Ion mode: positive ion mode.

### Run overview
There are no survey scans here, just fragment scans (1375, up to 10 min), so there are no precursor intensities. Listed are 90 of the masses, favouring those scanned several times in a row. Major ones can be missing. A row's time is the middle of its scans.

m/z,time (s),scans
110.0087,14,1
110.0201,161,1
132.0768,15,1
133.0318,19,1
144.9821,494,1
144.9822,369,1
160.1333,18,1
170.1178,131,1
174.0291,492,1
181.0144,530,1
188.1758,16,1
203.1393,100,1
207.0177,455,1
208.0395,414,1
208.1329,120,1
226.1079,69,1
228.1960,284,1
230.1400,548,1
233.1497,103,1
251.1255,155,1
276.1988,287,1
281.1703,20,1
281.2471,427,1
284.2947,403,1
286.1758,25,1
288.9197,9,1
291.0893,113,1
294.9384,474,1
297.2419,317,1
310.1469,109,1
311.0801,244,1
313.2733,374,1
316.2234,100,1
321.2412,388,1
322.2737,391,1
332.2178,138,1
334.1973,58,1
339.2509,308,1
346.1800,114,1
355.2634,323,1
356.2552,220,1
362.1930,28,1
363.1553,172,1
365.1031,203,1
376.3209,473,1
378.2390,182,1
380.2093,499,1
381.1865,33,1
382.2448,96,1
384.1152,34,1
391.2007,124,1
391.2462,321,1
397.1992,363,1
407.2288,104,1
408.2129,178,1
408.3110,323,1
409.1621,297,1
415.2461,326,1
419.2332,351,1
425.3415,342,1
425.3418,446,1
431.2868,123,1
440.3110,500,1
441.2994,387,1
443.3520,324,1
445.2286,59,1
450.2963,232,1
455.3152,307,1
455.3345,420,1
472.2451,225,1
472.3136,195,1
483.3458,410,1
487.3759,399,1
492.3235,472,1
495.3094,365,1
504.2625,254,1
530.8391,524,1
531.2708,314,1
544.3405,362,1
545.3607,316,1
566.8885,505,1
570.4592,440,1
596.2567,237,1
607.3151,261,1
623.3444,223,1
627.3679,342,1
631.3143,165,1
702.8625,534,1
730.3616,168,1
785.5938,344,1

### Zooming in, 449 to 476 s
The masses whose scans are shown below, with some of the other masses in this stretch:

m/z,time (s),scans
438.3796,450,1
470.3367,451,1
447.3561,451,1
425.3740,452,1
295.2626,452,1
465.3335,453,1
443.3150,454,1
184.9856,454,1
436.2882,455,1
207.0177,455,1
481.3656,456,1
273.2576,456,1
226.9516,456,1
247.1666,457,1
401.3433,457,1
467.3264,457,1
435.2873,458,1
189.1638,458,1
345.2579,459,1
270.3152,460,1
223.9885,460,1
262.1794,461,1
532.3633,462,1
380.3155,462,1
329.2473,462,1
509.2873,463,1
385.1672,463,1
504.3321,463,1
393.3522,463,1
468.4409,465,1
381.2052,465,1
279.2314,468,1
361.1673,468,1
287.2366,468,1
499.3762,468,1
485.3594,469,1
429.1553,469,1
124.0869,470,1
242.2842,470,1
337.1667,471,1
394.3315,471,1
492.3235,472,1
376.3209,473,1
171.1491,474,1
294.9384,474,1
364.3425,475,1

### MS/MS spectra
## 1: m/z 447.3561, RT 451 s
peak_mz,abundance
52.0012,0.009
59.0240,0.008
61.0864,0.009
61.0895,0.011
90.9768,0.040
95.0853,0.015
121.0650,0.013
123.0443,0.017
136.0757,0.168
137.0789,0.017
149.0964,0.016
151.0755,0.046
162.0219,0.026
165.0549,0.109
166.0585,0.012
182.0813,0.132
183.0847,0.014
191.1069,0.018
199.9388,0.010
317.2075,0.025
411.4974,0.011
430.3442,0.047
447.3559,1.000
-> Small ions: 149.0964 C10H13O+, 136.0757 C8H10NO+, 123.0443 C7H7O2+, 121.0650 C8H9O+, 95.0853 C7H11+. Possible markers: 136.0757 (tyrosine immonium).

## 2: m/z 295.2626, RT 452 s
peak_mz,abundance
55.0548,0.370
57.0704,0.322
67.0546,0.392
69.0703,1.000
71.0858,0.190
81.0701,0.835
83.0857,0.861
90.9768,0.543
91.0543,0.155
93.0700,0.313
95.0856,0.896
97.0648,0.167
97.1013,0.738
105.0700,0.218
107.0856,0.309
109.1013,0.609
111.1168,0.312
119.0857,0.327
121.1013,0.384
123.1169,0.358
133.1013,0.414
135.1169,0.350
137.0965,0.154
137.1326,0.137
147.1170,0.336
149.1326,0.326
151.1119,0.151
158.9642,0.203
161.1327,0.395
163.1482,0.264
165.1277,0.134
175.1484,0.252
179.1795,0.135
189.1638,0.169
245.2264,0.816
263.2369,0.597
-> Tentatively the lipid FA 18:1;O methyl ester (C19H36O3, [M+H-H2O]+). Estimated probability 0.66.
Assigned peaks:
55.0548 = C4H7+
57.0704 = C4H9+
67.0546 = C5H7+
69.0703 = C5H9+
71.0858 = C5H11+
81.0701 = C6H9+
83.0857 = C6H11+
91.0543 = C7H7+
93.0700 = C7H9+
95.0856 = C7H11+
97.0648 = C6H9O+
97.1013 = C7H13+
105.0700 = C8H9+
107.0856 = C8H11+
109.1013 = C8H13+
111.1168 = C8H15+
119.0857 = C9H11+
121.1013 = C9H13+
123.1169 = C9H15+
133.1013 = C10H13+
135.1169 = C10H15+
137.0965 = C9H13O+
137.1326 = C10H17+
147.1170 = C11H15+
149.1326 = C11H17+
151.1119 = C10H15O+
161.1327 = C12H17+
163.1482 = C12H19+
165.1277 = C11H17O+
179.1795 = C13H23+
245.2264 = C18H29+
263.2369 = C18H31O+ (loss of CH4O)

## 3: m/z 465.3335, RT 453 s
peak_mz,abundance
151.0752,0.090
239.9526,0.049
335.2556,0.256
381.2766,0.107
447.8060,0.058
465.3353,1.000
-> Ion C29H46NaO3+, likely [M+Na]+ of C29H46O3; structure open. Estimated probability 0.71.
Assigned peaks:
151.0752 = C9H11O2+
335.2556 = C19H36NaO3+
381.2766 = C24H38NaO2+ (loss of C5H8O)
465.3353 = C29H46NaO3+ (precursor)

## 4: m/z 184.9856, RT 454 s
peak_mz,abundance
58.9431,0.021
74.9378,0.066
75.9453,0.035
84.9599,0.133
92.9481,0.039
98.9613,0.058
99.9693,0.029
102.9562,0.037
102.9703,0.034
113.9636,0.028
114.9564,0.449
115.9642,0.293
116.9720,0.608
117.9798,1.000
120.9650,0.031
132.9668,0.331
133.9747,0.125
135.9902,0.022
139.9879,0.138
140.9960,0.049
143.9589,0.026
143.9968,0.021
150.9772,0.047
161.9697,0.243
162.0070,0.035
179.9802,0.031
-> Likely inorganic or metal-containing ion. Estimated probability 0.80.

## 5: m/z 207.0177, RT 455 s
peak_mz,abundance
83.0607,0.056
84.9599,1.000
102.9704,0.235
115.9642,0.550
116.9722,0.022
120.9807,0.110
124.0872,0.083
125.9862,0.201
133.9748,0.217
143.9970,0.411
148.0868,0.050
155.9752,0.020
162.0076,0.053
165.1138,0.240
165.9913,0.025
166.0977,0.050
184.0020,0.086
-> Likely inorganic or metal-containing ion. Estimated probability 0.80.

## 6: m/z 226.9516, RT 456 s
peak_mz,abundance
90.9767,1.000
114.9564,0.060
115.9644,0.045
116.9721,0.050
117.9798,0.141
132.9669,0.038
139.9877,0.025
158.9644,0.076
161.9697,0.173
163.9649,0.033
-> Likely salt cluster ion. Estimated probability 0.80.

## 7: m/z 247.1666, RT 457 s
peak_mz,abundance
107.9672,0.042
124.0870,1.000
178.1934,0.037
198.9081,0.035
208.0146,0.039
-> Tentative composition C12H19N6+. Estimated probability 0.59.
Assigned peaks:
124.0870 = C6H10N3+

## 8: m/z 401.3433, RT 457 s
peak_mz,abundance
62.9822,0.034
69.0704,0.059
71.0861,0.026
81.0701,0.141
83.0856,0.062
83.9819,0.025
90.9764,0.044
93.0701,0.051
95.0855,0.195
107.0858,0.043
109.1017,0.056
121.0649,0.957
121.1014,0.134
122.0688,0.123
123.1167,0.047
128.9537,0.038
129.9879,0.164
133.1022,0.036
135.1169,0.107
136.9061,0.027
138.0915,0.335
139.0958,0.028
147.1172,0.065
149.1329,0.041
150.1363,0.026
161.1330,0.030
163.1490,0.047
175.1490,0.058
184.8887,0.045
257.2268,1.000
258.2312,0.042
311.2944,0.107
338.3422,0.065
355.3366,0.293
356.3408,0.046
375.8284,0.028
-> Tentative composition C27H45O2+. A better scan would help confirm this. Estimated probability 0.73.
Assigned peaks:
69.0704 = C5H9+
81.0701 = C6H9+
83.0856 = C6H11+
93.0701 = C7H9+
95.0855 = C7H11+
107.0858 = C8H11+
109.1017 = C8H13+
121.0649 = C8H9O+
121.1014 = C9H13+
123.1167 = C9H15+
135.1169 = C10H15+
147.1172 = C11H15+
149.1329 = C11H17+
163.1490 = C12H19+
175.1490 = C13H19+
257.2268 = C19H29+
311.2944 = C20H39O2+ (loss of C7H6)
355.3366 = C26H43+ (loss of CH2O2)
Structure candidates for C27H44O2 [M+H]+, most likely first:
CC(C=O)CCC1OC2CC3C4CCC5CCCCC5(C)C4CCC3(C)C2C1C: 0.11
Sapogenins, CC1CCC2(OC1)OC1CC3C4CCC5CCCCC5(C)C4CCC3(C)C1C2C: 0.09
CC(C)CCCC1C(=O)OC2CC3C4CCC5CCCCC5(C)C4CCC3(C)C21 (in silico): 0.03
not listed: 0.77

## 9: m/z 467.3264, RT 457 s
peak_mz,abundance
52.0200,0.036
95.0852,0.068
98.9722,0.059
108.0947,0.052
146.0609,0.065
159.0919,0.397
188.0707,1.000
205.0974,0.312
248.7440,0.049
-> Tentatively the lipid FA 18:2 amide of tryptophan (C29H42N2O3, [M+H]+). Estimated probability 0.68.
Assigned peaks:
95.0852 = C7H11+
146.0609 = C9H8NO+
159.0919 = C10H11N2+
188.0707 = C11H10NO2+
205.0974 = C11H13N2O2+

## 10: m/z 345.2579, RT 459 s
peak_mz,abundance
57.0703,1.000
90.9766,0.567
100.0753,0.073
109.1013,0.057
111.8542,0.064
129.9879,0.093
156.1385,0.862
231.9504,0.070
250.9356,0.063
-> Small ions: 156.1385 C9H18NO+, 109.1013 C8H13+, 57.0703 C4H9+.

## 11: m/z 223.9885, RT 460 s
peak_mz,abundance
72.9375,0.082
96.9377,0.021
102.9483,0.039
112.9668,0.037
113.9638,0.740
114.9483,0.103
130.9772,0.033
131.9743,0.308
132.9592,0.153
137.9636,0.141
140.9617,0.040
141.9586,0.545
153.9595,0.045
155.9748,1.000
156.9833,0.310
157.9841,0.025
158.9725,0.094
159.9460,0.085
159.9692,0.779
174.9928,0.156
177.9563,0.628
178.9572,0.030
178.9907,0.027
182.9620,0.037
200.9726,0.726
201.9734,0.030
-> Likely inorganic or metal-containing ion. Estimated probability 0.80.

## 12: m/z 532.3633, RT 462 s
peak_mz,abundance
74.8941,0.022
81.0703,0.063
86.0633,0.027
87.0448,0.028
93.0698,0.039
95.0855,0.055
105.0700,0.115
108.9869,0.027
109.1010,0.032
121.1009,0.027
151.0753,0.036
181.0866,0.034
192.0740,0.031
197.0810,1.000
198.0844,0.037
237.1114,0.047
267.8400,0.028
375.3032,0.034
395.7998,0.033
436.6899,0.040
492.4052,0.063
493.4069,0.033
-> Ion C31H50NO6+, likely [M+NH4]+ of C31H46O6; structure open. Estimated probability 0.79.
Assigned peaks:
81.0703 = C6H9+
95.0855 = C7H11+
105.0700 = C8H9+
197.0810 = C10H13O4+
237.1114 = C13H17O4+

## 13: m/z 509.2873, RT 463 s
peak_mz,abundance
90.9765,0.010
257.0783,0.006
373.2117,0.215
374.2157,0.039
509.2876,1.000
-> Composition C29H42NaO6+; not identified further. Another ion of the same compound would help confirm this.

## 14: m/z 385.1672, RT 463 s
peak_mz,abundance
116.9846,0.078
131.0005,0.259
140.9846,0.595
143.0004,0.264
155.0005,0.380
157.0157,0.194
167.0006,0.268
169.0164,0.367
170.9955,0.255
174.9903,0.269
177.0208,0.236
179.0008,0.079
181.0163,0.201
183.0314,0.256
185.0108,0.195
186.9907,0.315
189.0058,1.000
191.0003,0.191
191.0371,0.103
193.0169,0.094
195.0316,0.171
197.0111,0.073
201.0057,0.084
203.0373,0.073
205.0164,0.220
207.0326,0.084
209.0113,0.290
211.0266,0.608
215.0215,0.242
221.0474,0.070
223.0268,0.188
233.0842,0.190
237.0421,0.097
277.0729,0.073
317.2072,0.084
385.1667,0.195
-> Reads as nickel adduct ion (NiC14H35N2O4S+). Estimated probability 0.56.

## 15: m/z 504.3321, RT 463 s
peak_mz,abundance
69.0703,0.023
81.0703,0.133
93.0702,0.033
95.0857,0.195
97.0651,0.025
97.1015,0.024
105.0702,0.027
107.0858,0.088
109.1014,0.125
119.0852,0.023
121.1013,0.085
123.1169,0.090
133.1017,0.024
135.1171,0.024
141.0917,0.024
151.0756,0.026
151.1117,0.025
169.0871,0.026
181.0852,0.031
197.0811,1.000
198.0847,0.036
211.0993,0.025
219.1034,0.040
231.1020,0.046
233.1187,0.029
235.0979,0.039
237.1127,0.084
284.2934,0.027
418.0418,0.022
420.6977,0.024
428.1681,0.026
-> Ion C29H46NO6+, likely [M+NH4]+ of C29H42O6; structure open. Estimated probability 0.87.
Assigned peaks:
81.0703 = C6H9+
95.0857 = C7H11+
107.0858 = C8H11+
109.1014 = C8H13+
121.1013 = C9H13+
123.1169 = C9H15+
197.0811 = C10H13O4+
231.1020 = C14H15O3+
237.1127 = C13H17O4+

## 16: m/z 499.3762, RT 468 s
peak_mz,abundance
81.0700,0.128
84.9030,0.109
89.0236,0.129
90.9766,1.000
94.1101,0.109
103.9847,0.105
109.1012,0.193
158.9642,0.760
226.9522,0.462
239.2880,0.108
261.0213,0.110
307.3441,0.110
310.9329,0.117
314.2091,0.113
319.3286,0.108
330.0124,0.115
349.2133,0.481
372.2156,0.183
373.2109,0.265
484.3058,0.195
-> Small ions: 109.1012 C8H13+, 89.0236 C3H5O3+, 81.0700 C6H9+.

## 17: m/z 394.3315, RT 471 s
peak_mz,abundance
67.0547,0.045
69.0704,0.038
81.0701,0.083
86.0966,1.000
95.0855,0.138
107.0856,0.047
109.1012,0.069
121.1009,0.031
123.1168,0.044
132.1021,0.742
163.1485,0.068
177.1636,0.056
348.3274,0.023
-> Tentatively the lipid FA 18:2 amide of leucine (C24H43NO3, [M+H]+). Estimated probability 0.62.
Assigned peaks:
67.0547 = C5H7+
81.0701 = C6H9+
86.0966 = C5H12N+
95.0855 = C7H11+
107.0856 = C8H11+
109.1012 = C8H13+
123.1168 = C9H15+
132.1021 = C6H14NO2+
163.1485 = C12H19+
177.1636 = C13H21+

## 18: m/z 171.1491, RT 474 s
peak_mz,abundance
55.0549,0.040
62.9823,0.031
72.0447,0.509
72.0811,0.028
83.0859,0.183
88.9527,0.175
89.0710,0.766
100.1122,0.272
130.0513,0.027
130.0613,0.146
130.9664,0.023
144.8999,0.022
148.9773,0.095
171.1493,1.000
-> Ion C9H19N2O+, likely [M+H]+ of C9H18N2O; structure open. Estimated probability 0.93.
Assigned peaks:
55.0549 = C4H7+
72.0447 = C3H6NO+ (loss of C6H13N)
83.0859 = C6H11+ (loss of C3H8N2O)
89.0710 = C3H9N2O+ (loss of C6H10)
100.1122 = C6H14N+ (loss of C3H5NO)
171.1493 = C9H19N2O+ (precursor)

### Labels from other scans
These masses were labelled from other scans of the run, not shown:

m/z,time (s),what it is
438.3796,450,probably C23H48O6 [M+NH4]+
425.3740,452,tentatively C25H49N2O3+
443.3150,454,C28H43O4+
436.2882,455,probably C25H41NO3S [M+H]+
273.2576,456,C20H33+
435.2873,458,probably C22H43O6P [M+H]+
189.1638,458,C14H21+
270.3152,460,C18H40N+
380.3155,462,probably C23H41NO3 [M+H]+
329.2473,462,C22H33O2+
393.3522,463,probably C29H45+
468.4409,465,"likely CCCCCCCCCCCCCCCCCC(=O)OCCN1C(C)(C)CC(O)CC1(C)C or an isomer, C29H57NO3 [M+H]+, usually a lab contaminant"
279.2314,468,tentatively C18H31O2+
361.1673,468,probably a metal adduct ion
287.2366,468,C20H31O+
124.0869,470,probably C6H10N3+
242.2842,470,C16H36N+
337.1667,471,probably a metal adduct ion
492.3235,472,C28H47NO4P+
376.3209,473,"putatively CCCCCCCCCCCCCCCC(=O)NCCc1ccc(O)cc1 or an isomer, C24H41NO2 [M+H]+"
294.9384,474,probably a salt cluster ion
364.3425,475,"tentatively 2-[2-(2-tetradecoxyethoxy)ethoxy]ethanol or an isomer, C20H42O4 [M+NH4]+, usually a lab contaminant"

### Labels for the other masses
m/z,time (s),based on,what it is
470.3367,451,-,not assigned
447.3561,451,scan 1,not assigned
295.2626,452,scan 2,"tentatively FA 18:1;O methyl ester, C19H36O3 [M+H-H2O]+"
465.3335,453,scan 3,probably C29H46O3 [M+Na]+
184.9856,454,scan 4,probably an inorganic or metal-containing ion
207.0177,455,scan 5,probably an inorganic or metal-containing ion
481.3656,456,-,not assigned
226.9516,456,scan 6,probably a salt cluster ion
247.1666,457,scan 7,tentatively C12H19N6+
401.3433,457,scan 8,tentatively C27H45O2+
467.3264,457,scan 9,"tentatively FA 18:2 amide of tryptophan, C29H42N2O3 [M+H]+"
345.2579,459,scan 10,not assigned
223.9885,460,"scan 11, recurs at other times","probably an inorganic or metal-containing ion (perhaps background, or a peak's tail)"
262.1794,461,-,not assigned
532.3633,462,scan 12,probably C31H46O6 [M+NH4]+
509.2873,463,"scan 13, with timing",probably [M+Na]+ of the molecule that gives 504.3321 (C29H42O6)
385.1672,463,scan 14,probably a nickel adduct ion
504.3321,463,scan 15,probably C29H42O6 [M+NH4]+
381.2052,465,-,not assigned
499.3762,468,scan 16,not assigned
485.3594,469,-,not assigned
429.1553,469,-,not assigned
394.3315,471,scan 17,"tentatively FA 18:2 amide of leucine, C24H43NO3 [M+H]+"
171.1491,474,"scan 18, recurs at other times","probably C9H18N2O [M+H]+ (perhaps background, or a peak's tail)"

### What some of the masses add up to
- At 463 s, 2 masses probably come from one molecule, C29H42O6: 504.3321 [M+NH4]+ and 509.2873 [M+Na]+.